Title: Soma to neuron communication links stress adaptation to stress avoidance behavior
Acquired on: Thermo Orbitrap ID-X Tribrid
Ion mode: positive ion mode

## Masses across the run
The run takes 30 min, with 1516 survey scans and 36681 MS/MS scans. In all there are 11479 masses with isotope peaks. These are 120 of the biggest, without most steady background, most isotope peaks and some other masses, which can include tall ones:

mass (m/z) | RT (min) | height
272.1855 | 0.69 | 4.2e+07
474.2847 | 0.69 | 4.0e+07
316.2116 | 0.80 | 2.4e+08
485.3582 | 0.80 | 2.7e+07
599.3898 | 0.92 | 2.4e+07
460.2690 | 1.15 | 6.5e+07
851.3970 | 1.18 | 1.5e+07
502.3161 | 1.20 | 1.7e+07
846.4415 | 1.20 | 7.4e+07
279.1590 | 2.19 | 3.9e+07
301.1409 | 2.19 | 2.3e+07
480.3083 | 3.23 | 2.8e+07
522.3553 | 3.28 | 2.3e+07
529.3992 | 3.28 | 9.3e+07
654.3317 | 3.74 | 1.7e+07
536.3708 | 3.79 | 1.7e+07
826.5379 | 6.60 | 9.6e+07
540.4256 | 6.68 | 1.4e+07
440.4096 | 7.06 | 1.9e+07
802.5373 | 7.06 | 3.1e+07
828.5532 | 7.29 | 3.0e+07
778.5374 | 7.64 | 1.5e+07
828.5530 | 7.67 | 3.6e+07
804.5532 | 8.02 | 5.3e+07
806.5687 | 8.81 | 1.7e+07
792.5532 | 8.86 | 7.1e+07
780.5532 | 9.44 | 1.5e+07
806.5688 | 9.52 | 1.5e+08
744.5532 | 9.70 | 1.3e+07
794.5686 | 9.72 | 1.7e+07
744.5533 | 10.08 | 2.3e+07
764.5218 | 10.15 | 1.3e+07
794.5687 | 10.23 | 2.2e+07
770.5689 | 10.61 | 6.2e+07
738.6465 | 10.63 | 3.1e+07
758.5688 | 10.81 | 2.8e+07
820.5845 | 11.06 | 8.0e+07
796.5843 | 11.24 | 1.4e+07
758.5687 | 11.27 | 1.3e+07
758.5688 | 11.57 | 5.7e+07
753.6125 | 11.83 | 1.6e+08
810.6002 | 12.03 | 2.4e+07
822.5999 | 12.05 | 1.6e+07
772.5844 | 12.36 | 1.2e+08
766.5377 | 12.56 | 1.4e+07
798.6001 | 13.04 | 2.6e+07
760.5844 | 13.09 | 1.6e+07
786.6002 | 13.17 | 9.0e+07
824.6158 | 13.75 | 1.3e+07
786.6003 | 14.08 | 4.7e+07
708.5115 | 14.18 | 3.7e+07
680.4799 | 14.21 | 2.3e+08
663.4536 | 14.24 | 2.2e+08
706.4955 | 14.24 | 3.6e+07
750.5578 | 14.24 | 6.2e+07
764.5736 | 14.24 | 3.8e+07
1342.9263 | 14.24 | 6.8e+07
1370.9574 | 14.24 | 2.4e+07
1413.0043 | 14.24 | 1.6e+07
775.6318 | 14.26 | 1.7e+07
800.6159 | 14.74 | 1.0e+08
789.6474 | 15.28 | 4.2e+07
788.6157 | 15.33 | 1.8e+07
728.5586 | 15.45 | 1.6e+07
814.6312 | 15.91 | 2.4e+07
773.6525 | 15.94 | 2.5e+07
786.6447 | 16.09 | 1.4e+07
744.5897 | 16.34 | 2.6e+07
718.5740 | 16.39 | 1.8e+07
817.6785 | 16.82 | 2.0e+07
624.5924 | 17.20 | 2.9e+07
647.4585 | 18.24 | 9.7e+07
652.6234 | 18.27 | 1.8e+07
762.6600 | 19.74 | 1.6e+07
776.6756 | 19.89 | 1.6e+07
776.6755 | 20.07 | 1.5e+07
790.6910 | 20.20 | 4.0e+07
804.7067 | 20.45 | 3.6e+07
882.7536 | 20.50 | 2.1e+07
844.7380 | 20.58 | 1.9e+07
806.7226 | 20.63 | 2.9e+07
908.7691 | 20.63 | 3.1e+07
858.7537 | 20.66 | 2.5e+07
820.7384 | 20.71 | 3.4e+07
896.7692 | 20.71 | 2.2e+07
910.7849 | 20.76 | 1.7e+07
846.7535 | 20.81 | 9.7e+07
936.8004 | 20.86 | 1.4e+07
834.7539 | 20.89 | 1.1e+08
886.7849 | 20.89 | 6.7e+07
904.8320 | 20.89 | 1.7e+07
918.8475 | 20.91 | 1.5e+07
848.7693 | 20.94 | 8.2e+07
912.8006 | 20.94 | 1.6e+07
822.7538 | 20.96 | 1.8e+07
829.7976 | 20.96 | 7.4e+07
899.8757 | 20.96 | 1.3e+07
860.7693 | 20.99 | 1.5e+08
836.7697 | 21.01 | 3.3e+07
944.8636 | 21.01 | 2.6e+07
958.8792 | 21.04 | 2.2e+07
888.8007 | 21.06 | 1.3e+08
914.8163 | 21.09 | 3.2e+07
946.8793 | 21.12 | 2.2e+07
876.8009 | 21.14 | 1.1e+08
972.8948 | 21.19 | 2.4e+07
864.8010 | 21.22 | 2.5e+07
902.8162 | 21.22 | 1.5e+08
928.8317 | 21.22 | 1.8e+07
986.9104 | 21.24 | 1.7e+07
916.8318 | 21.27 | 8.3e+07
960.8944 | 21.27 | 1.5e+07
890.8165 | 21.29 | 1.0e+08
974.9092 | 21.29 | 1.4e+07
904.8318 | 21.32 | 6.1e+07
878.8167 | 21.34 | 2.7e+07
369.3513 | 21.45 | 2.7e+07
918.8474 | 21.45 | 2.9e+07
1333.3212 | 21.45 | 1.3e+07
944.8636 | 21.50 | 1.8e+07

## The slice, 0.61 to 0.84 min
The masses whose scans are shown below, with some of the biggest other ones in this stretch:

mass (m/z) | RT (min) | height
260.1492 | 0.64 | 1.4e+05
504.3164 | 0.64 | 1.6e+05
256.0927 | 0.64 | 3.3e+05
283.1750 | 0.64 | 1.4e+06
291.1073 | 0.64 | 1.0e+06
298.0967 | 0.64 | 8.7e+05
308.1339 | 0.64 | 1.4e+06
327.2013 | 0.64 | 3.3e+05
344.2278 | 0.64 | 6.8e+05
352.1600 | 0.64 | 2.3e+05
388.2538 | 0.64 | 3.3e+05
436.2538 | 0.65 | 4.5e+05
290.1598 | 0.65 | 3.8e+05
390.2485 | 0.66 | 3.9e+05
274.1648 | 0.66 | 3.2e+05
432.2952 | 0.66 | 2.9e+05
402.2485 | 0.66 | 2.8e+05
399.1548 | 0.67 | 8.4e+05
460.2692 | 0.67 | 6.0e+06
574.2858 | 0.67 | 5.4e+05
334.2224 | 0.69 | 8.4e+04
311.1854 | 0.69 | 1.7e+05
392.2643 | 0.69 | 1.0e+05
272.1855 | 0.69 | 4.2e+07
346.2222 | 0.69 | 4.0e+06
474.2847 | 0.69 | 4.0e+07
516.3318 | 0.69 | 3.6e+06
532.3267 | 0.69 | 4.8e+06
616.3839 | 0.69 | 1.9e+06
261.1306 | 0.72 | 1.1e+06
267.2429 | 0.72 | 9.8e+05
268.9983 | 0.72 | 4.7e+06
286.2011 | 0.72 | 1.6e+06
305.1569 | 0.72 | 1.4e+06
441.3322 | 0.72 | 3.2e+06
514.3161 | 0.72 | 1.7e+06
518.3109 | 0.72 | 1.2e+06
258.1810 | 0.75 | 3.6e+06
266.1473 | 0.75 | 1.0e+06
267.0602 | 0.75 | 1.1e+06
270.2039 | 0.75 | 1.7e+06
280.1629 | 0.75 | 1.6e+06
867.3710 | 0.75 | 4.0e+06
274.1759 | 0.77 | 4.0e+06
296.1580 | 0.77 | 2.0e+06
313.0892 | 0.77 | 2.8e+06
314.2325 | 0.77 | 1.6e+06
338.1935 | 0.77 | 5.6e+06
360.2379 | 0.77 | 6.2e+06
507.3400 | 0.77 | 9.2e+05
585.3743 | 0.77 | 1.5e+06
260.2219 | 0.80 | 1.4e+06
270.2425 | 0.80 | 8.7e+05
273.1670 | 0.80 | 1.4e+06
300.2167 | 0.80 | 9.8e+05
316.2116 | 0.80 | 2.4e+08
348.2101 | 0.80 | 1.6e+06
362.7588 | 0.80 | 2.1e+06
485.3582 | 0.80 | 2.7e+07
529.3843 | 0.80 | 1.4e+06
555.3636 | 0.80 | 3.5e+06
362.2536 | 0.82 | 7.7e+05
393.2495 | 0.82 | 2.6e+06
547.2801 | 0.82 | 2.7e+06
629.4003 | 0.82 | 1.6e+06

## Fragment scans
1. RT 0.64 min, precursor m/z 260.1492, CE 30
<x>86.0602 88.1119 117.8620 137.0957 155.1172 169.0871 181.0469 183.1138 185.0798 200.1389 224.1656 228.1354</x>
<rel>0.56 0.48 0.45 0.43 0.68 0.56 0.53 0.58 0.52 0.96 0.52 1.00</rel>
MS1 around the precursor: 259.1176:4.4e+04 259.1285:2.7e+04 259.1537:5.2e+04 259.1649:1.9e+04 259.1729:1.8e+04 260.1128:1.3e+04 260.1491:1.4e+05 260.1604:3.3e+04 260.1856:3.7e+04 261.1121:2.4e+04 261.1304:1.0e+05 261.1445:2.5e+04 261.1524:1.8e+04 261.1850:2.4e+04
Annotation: Ion formula C12H22NO5+; adduct and structure open. A better scan would help confirm this.

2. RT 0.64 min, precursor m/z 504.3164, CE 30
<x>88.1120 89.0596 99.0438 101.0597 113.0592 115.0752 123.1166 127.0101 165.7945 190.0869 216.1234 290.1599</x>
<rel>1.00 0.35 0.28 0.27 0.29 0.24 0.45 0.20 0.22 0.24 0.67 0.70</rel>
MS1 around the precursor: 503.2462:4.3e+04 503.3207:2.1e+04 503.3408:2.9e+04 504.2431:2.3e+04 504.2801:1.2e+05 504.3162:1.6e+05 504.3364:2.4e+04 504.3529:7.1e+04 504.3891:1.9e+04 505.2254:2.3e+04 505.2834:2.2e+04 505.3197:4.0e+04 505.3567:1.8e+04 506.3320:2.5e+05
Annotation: Ion formula probably C25H46NO9+. Confidence 0.61. The spectrum may be mixed.
Chance of each structure for C25H45NO9 [M+H]+: 0.39 Pederin, C=C1CC(OC)(C(O)C(=O)NC(OC)C2CC(O)C(C)(C)C(CC(COC)OC)O2)OC(C)C1C; 0.61 something else
Peaks: 290.1599 C13H24NO6+; 216.1234 C10H18NO4+; 190.0869 C11H12NO2+; 123.1166 C9H15+; 115.0752 C6H11O2+; 113.0592 C6H9O2+; 101.0597 C5H9O2+; 99.0438 C5H7O2+; 89.0596 C4H9O2+; 88.1120 C5H14N+

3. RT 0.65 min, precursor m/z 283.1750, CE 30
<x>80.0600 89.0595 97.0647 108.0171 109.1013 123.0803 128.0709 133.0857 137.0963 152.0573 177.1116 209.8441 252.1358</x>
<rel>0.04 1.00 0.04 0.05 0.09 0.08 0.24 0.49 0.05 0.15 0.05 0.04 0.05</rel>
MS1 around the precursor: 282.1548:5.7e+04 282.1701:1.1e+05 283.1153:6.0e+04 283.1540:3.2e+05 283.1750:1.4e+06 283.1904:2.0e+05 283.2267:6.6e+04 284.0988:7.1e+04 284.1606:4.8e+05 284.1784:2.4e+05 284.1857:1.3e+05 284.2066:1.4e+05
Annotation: Likely Hexaethylene glycol, OCCOCCOCCOCCOCCOCCO or a close isomer (C12H26O7, [M+H]+). Confidence 0.75. Class: Organooxygen compounds.
Chance of each structure for C12H26O7 [M+H]+: 0.44 Hexaethylene glycol, OCCOCCOCCOCCOCCOCCO; 0.56 something else
Peaks: 177.1116 C8H17O4+ (C4H10O3 lost); 137.0963 C9H13O+; 133.0857 C6H13O3+ (C6H14O4 lost); 123.0803 C8H11O+; 109.1013 C8H13+; 97.0647 C6H9O+; 89.0595 C4H9O2+ (C8H18O5 lost)

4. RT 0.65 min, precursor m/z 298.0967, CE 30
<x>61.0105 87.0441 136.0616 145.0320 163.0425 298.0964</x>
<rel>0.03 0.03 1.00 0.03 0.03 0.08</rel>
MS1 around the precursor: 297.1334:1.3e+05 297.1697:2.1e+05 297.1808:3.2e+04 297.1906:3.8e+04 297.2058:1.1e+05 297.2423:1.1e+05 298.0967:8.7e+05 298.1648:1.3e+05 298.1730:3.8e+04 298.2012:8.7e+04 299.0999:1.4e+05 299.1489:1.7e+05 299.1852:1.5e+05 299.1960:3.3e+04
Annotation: 5'-methylthioadenosine, CSCC1OC(n2cnc3c(N)ncnc32)C(O)C1O; C11H15N5O3S, [M+H]+. No standard was run. Confidence 0.95. Class: 5'-deoxyribonucleosides.
Chance of each structure for C11H15N5O3S [M+H]+: 0.95 5'-methylthioadenosine, CSCC1OC(n2cnc3c(N)ncnc32)C(O)C1O; 0.05 something else
Peaks: 298.0964 C11H16N5O3S+ precursor; 136.0616 C5H6N5+ protonated adenine

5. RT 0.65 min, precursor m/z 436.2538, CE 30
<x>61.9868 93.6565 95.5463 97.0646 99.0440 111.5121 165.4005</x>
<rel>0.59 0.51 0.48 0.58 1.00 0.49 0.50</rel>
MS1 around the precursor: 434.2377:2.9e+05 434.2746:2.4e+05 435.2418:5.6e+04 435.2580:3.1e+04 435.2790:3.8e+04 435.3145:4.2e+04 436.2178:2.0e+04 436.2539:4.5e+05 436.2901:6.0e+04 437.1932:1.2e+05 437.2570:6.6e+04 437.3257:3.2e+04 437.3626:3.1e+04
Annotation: Ion formula probably C20H38NO9+. This ion alone may not settle the call. Confidence 0.82.
Peaks: 99.0440 C5H7O2+; 97.0646 C6H9O+

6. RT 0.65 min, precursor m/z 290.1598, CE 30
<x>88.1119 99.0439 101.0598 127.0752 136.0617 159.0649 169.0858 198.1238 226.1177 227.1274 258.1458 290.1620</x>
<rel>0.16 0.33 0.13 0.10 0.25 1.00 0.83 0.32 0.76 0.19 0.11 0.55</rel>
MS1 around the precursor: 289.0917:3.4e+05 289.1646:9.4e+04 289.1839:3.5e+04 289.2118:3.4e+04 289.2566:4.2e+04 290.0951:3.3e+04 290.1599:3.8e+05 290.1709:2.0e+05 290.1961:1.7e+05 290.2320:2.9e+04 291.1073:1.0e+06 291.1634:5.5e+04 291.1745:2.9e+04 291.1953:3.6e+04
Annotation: Small ions: 169.0858 C9H13O3+, 159.0649 C7H11O4+, 136.0617 C5H6N5+, 127.0752 C7H11O2+, 101.0598 C5H9O2+, 99.0439 C5H7O2+, 88.1119 C5H14N+. Possible markers: 136.0617 (protonated adenine). The spectrum may be mixed.

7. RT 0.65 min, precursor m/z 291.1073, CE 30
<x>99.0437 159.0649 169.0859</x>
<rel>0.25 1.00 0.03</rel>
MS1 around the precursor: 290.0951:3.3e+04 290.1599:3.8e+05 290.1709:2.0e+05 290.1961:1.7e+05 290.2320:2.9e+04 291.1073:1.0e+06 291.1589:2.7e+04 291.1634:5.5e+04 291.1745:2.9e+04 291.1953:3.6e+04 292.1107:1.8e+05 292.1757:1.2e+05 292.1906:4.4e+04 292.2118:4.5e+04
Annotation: Ion formula C12H19O8+; adduct and structure open. Confidence 0.91.
Peaks: 159.0649 C7H11O4+ (C5H8O4 lost); 99.0437 C5H7O2+ (C7H12O6 lost)

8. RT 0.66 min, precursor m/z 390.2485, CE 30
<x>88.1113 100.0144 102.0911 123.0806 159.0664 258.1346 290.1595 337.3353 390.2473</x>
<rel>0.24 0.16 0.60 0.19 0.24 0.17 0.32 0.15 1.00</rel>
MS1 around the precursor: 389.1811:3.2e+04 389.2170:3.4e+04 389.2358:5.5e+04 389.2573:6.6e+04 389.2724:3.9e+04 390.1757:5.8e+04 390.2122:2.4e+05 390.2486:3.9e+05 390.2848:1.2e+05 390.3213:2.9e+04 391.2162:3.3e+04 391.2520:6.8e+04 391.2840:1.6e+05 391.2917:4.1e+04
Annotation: Ion formula probably C19H36NO7+. A better scan would help confirm this. Confidence 0.85. The spectrum may be mixed.
Peaks: 390.2473 C19H36NO7+ precursor; 290.1595 C13H24NO6+ (C6H12O lost); 123.0806 C8H11O+; 102.0911 C5H12NO+; 88.1113 C5H14N+

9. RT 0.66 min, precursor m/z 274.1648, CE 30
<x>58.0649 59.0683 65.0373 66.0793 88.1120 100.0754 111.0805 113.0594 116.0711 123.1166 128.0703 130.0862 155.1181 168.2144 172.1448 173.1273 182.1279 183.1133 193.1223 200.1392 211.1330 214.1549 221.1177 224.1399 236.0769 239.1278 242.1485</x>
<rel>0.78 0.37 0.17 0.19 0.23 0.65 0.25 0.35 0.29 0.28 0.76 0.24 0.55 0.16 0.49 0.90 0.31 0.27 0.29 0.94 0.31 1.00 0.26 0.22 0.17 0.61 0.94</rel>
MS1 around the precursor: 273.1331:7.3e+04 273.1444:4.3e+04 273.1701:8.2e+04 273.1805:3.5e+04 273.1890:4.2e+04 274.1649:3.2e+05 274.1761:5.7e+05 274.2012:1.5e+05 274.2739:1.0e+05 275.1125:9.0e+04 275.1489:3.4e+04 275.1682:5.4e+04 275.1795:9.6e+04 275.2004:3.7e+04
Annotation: Ion formula C13H24NO5+; adduct and structure open. A better scan would help confirm this. The spectrum may be mixed.

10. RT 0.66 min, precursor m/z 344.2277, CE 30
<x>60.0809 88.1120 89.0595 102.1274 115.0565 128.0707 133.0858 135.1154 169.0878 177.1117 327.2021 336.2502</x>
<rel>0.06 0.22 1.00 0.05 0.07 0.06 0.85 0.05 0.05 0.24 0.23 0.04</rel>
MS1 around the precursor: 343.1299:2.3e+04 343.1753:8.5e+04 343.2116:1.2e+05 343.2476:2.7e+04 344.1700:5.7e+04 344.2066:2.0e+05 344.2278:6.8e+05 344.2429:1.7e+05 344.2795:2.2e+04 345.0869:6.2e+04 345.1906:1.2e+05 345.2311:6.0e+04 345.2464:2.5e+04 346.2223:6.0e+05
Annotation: Ion formula C14H34NO8+; adduct and structure open. Confidence 1.00. Class: Organooxygen compounds.
Peaks: 177.1117 C8H17O4+; 133.0858 C6H13O3+; 89.0595 C4H9O2+

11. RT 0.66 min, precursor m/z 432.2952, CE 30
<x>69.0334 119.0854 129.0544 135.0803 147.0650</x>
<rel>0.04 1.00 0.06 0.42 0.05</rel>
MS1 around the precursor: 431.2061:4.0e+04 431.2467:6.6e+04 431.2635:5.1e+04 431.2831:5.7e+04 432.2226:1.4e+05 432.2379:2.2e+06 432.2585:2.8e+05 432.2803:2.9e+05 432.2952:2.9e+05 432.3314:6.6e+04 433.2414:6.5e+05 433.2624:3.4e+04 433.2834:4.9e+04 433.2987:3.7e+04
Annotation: Ion formula probably C22H42NO7+. A better scan would help confirm this. Confidence 0.70. The spectrum may be mixed.
Peaks: 147.0650 C6H11O4+; 135.0803 C9H11O+; 129.0544 C6H9O3+; 119.0854 C9H11+; 69.0334 C4H5O+

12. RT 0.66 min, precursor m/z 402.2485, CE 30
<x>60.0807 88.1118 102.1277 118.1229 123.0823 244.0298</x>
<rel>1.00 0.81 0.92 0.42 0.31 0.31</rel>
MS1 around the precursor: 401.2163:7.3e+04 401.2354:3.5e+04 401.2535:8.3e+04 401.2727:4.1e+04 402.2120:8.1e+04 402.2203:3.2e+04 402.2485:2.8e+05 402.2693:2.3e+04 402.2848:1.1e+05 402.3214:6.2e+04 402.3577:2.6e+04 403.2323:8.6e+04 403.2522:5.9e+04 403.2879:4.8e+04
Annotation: Ion formula probably C20H36NO7+. This ion alone may not settle the call. Confidence 0.79. The spectrum may be mixed.
Peaks: 118.1229 C6H16NO+; 102.1277 C6H16N+; 88.1118 C5H14N+; 60.0807 C3H10N+

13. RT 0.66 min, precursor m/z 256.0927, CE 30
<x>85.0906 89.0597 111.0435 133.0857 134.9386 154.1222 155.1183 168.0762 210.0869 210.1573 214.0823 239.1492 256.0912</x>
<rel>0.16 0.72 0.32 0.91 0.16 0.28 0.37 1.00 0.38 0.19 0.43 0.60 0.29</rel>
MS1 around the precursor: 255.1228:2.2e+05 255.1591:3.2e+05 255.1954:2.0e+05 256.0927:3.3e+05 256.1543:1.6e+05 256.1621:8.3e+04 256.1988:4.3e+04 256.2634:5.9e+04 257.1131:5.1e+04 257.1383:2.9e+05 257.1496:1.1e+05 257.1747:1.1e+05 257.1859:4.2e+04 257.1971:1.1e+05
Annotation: C10H14N3O5+; most likely C10H13N3O5 as [M+H]+. No structure assigned. Confidence 0.97. Class: Carboxylic acids and derivatives.
Peaks: 256.0912 C10H14N3O5+ precursor; 214.0823 C8H12N3O4+ (C2H2O lost); 210.0869 C9H12N3O3+ (CH2O2 lost); 168.0762 C7H10N3O2+ (C3H4O3 lost); 111.0435 C6H7O2+ (C4H7N3O3 lost); 89.0597 C4H9O2+ (C6H5N3O3 lost)

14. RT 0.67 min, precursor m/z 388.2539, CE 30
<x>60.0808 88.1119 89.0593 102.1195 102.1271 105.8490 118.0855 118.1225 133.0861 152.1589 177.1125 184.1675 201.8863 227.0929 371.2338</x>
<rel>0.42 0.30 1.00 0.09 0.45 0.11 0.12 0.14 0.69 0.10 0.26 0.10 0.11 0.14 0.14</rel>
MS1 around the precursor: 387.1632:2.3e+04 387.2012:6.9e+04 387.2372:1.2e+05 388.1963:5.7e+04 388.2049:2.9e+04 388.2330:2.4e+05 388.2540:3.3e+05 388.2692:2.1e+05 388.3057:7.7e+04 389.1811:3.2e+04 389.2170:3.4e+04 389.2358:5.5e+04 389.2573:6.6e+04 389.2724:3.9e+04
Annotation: Ion formula C16H38NO9+; adduct and structure open. Confidence 0.98. Class: Organooxygen compounds. A better scan would help confirm this. The spectrum may be mixed.
Peaks: 177.1125 C8H17O4+; 133.0861 C6H13O3+; 89.0593 C4H9O2+

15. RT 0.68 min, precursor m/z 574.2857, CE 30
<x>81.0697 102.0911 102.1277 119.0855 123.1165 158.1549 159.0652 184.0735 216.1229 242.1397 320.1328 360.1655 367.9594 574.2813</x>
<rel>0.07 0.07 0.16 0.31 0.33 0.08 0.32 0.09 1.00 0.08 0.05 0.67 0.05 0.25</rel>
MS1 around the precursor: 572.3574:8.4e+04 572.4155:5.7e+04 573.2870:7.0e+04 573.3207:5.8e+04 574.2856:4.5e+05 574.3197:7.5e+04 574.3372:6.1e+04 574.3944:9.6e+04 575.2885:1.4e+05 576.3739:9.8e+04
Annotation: Ion formula probably C27H44NO12+. Confidence 0.78.
Peaks: 574.2813 C27H44NO12+ precursor; 360.1655 C16H26NO8+; 320.1328 C13H22NO8+; 216.1229 C10H18NO4+; 159.0652 C7H11O4+; 123.1165 C9H15+; 119.0855 C9H11+; 102.1277 C6H16N+; 102.0911 C5H12NO+; 81.0697 C6H9+

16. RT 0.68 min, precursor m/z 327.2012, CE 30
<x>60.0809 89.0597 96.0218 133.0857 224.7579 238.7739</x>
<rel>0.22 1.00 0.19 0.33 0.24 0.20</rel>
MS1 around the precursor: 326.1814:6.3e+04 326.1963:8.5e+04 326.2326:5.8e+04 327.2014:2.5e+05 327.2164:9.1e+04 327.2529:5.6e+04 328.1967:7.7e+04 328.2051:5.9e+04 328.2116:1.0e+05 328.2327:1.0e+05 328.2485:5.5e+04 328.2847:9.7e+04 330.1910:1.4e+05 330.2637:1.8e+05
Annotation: [M+H]+ of C14H30O8; best candidate, uncertain: heptaethylene glycol, OCCOCCOCCOCCOCCOCCOCCO. Confidence 0.64. Class: Organooxygen compounds.
Chance of each structure for C14H30O8 [M+H]+: 0.64 heptaethylene glycol, OCCOCCOCCOCCOCCOCCOCCO; 0.36 something else
Peaks: 133.0857 C6H13O3+ (C8H18O5 lost); 89.0597 C4H9O2+

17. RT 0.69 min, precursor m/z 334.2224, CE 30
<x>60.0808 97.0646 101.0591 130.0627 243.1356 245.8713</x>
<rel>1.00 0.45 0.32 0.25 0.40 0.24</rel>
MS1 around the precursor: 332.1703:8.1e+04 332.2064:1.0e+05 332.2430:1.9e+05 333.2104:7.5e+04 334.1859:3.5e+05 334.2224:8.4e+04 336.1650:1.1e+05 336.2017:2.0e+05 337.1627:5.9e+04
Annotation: Ion formula C16H32NO6+; adduct and structure open. A better scan would help confirm this. Confidence 0.96. The spectrum may be mixed.
Peaks: 101.0591 C5H9O2+; 97.0646 C6H9O+

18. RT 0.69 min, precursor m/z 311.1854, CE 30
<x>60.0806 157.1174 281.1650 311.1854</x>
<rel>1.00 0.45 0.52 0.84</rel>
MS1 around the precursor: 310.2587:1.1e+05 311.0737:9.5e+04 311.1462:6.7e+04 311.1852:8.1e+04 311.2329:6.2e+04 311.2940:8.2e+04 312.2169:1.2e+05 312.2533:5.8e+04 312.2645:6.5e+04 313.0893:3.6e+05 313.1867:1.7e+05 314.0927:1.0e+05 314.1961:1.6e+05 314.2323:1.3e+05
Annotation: Ion formula probably C17H27O5+. A better scan would help confirm this. The spectrum may be mixed.

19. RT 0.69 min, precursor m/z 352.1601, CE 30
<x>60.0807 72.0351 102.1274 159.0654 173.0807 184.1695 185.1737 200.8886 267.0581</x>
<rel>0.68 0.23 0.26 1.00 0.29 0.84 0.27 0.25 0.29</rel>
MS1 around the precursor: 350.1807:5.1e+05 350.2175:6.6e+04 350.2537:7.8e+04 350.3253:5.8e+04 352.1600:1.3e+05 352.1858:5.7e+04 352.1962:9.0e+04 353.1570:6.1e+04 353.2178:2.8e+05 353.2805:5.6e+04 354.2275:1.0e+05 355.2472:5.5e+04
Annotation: Ion formula C14H26NO9+; adduct and structure open. Confidence 0.94.
Peaks: 184.1695 C11H22NO+ (C3H4O8 lost); 173.0807 C8H13O4+ (C6H13NO5 lost); 159.0654 C7H11O4+ (C7H15NO5 lost)

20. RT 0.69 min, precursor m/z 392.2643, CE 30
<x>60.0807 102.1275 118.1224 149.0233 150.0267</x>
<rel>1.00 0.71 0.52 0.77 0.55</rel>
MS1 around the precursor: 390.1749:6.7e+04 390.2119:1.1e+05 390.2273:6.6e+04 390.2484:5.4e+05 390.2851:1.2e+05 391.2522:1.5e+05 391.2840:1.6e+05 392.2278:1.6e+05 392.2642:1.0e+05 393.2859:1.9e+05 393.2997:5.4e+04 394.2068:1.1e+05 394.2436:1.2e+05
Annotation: Ion formula probably C19H38NO7+. This ion alone may not settle the call. Confidence 0.67. The spectrum may be mixed.
Peaks: 149.0233 C8H5O3+; 118.1224 C6H16NO+; 102.1275 C6H16N+; 60.0807 C3H10N+

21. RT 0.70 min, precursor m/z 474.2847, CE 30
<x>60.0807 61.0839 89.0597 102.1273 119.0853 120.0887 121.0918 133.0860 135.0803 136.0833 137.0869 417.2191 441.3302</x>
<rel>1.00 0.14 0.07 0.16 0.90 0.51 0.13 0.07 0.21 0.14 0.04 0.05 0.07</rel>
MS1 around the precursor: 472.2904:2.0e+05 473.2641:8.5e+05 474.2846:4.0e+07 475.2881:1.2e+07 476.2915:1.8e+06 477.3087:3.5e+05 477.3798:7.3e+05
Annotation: Small ions: 135.0803 C9H11O+, 133.0860 C6H13O3+, 119.0853 C9H11+, 102.1273 C6H16N+, 89.0597 C4H9O2+, 60.0807 C3H10N+.

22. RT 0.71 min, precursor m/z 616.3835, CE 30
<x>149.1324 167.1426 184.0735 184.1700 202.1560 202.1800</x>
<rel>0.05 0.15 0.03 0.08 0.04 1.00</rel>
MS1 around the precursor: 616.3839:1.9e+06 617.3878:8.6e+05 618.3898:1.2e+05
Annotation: Tentative formulas, best first: C35H54NO8+ 0.40; C28H59NO11P+ 0.21. Small ions: 167.1426 C11H19O+.

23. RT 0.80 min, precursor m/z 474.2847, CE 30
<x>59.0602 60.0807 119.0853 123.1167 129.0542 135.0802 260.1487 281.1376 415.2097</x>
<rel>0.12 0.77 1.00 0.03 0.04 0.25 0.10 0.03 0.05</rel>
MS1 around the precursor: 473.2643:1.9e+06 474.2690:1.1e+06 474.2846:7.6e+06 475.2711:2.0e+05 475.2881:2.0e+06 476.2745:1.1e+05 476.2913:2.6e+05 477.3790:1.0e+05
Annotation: Ion formula probably C27H40NO6+. Confidence 0.69.
Peaks: 415.2097 C24H31O6+ (C3H9N lost); 260.1487 C12H22NO5+; 135.0802 C9H11O+; 119.0853 C9H11+; 60.0807 C3H10N+

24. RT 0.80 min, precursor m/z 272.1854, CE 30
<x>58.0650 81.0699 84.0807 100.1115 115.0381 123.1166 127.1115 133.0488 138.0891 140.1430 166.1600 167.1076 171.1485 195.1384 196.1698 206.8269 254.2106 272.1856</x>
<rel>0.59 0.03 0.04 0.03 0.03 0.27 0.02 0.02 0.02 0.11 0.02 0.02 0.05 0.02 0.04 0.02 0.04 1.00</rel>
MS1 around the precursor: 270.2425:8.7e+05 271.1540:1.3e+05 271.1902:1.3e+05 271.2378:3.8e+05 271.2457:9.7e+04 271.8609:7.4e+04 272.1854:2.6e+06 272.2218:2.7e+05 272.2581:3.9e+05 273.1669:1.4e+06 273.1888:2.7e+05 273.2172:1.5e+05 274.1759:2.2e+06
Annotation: C14H26NO4+; most likely C14H25NO4 as [M+H]+. No structure assigned. Confidence 0.95. Class: Fatty Acyls.
Chance of each structure for C14H25NO4 [M+H]+: 0.25 COC(=O)CCC(=O)OC1CC(C)(C)NC(C)(C)C1; 0.23 CC1(C)CC(OC(=O)CCCC(=O)O)CC(C)(C)N1; 0.04 CC(CC(=O)OC1CC(C)(C)NC(C)(C)C1)C(=O)O; 0.48 something else
Peaks: 272.1856 C14H26NO4+ precursor; 196.1698 C12H22NO+ (C2H4O3 lost); 140.1430 C9H18N+ (C5H8O4 lost); 123.1166 C9H15+ (C5H11NO4 lost); 115.0381 C5H7O3+ (C9H19NO lost); 100.1115 C6H14N+ (C8H12O4 lost); 84.0807 C5H10N+ (C9H16O4 lost); 81.0699 C6H9+ (C8H17NO4 lost); 58.0650 C3H8N+

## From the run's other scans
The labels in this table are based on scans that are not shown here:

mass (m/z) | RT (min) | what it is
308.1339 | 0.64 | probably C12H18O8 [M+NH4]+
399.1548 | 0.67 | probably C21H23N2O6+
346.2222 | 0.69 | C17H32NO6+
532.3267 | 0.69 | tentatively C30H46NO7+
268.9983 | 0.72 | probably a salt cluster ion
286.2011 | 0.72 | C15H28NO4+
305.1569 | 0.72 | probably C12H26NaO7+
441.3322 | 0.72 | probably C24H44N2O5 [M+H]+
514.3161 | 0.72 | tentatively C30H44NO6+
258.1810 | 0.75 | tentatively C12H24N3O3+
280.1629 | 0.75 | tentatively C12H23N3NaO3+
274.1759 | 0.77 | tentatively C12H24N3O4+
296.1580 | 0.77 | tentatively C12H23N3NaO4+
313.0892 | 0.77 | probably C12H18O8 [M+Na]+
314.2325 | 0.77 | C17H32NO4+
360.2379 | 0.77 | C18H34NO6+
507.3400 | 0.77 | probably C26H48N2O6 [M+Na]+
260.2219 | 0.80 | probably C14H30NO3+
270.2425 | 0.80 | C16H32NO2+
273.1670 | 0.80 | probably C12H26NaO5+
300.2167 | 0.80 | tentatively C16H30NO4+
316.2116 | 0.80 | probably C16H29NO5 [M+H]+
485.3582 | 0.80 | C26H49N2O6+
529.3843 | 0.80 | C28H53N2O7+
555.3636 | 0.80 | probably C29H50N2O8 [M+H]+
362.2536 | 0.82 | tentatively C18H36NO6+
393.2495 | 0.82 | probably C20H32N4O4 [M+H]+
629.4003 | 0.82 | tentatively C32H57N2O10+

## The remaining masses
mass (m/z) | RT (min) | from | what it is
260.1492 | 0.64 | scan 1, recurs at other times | probably C12H22NO5+ (perhaps background, or a peak's tail)
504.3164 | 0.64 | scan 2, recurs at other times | tentatively C25H46NO9+ (the spectrum may be mixed) (perhaps background, or a peak's tail)
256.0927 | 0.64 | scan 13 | probably C10H13N3O5 [M+H]+
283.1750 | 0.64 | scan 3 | likely Hexaethylene glycol or an isomer, C12H26O7 [M+H]+, usually a lab contaminant
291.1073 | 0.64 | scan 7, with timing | probably [M+H]+ of the molecule that gives 308.1339 (C12H18O8)
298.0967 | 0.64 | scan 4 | 5'-methylthioadenosine, C11H15N5O3S [M+H]+
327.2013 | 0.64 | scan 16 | tentatively heptaethylene glycol, C14H30O8 [M+H]+, usually a lab contaminant
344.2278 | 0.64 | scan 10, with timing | probably [M+NH4]+ of the molecule that gives 327.2013 (tentatively heptaethylene glycol), usually a lab contaminant
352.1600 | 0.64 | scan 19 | C14H26NO9+
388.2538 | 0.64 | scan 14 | probably C16H38NO9+ (the spectrum may be mixed)
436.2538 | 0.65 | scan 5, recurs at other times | tentatively C20H38NO9+ (perhaps background, or a peak's tail)
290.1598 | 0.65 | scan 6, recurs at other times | unknown (perhaps background, or a peak's tail)
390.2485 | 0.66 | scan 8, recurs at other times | tentatively C19H36NO7+ (the spectrum may be mixed) (perhaps background, or a peak's tail)
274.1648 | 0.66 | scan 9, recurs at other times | probably C13H24NO5+ (the spectrum may be mixed) (perhaps background, or a peak's tail)
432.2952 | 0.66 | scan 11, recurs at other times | tentatively C22H42NO7+ (the spectrum may be mixed) (perhaps background, or a peak's tail)
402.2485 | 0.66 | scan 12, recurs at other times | tentatively C20H36NO7+ (the spectrum may be mixed) (perhaps background, or a peak's tail)
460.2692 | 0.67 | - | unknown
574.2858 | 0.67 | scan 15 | tentatively C27H44NO12+
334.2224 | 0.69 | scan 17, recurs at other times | probably C16H32NO6+ (the spectrum may be mixed) (perhaps background, or a peak's tail)
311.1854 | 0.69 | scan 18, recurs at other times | tentatively C17H27O5+ (the spectrum may be mixed) (perhaps background, or a peak's tail)
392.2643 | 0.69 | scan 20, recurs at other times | tentatively C19H38NO7+ (the spectrum may be mixed) (perhaps background, or a peak's tail)
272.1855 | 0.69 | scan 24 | probably C14H25NO4 [M+H]+
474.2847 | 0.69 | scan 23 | tentatively C27H40NO6+
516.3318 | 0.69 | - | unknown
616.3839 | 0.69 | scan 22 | unknown
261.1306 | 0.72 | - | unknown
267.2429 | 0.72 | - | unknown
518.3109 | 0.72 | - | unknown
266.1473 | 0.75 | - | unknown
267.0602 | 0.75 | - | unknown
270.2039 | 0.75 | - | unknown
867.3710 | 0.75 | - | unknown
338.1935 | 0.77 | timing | probably [M+Na]+ of the molecule that gives 316.2116 (C16H29NO5)
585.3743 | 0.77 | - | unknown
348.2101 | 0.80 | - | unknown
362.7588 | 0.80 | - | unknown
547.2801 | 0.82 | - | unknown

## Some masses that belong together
- At 0.64 min, 2 masses probably come from one molecule, tentatively heptaethylene glycol (C14H30O8), usually a lab contaminant: 327.2013 [M+H]+ and 344.2278 [M+NH4]+.
- At 0.64 min, 2 masses probably come from one molecule, C12H18O8: 308.1339 [M+NH4]+ and 291.1073 [M+H]+.
- At 0.80 min, 2 masses probably come from one molecule, C16H29NO5: 316.2116 [M+H]+ and 338.1935 [M+Na]+.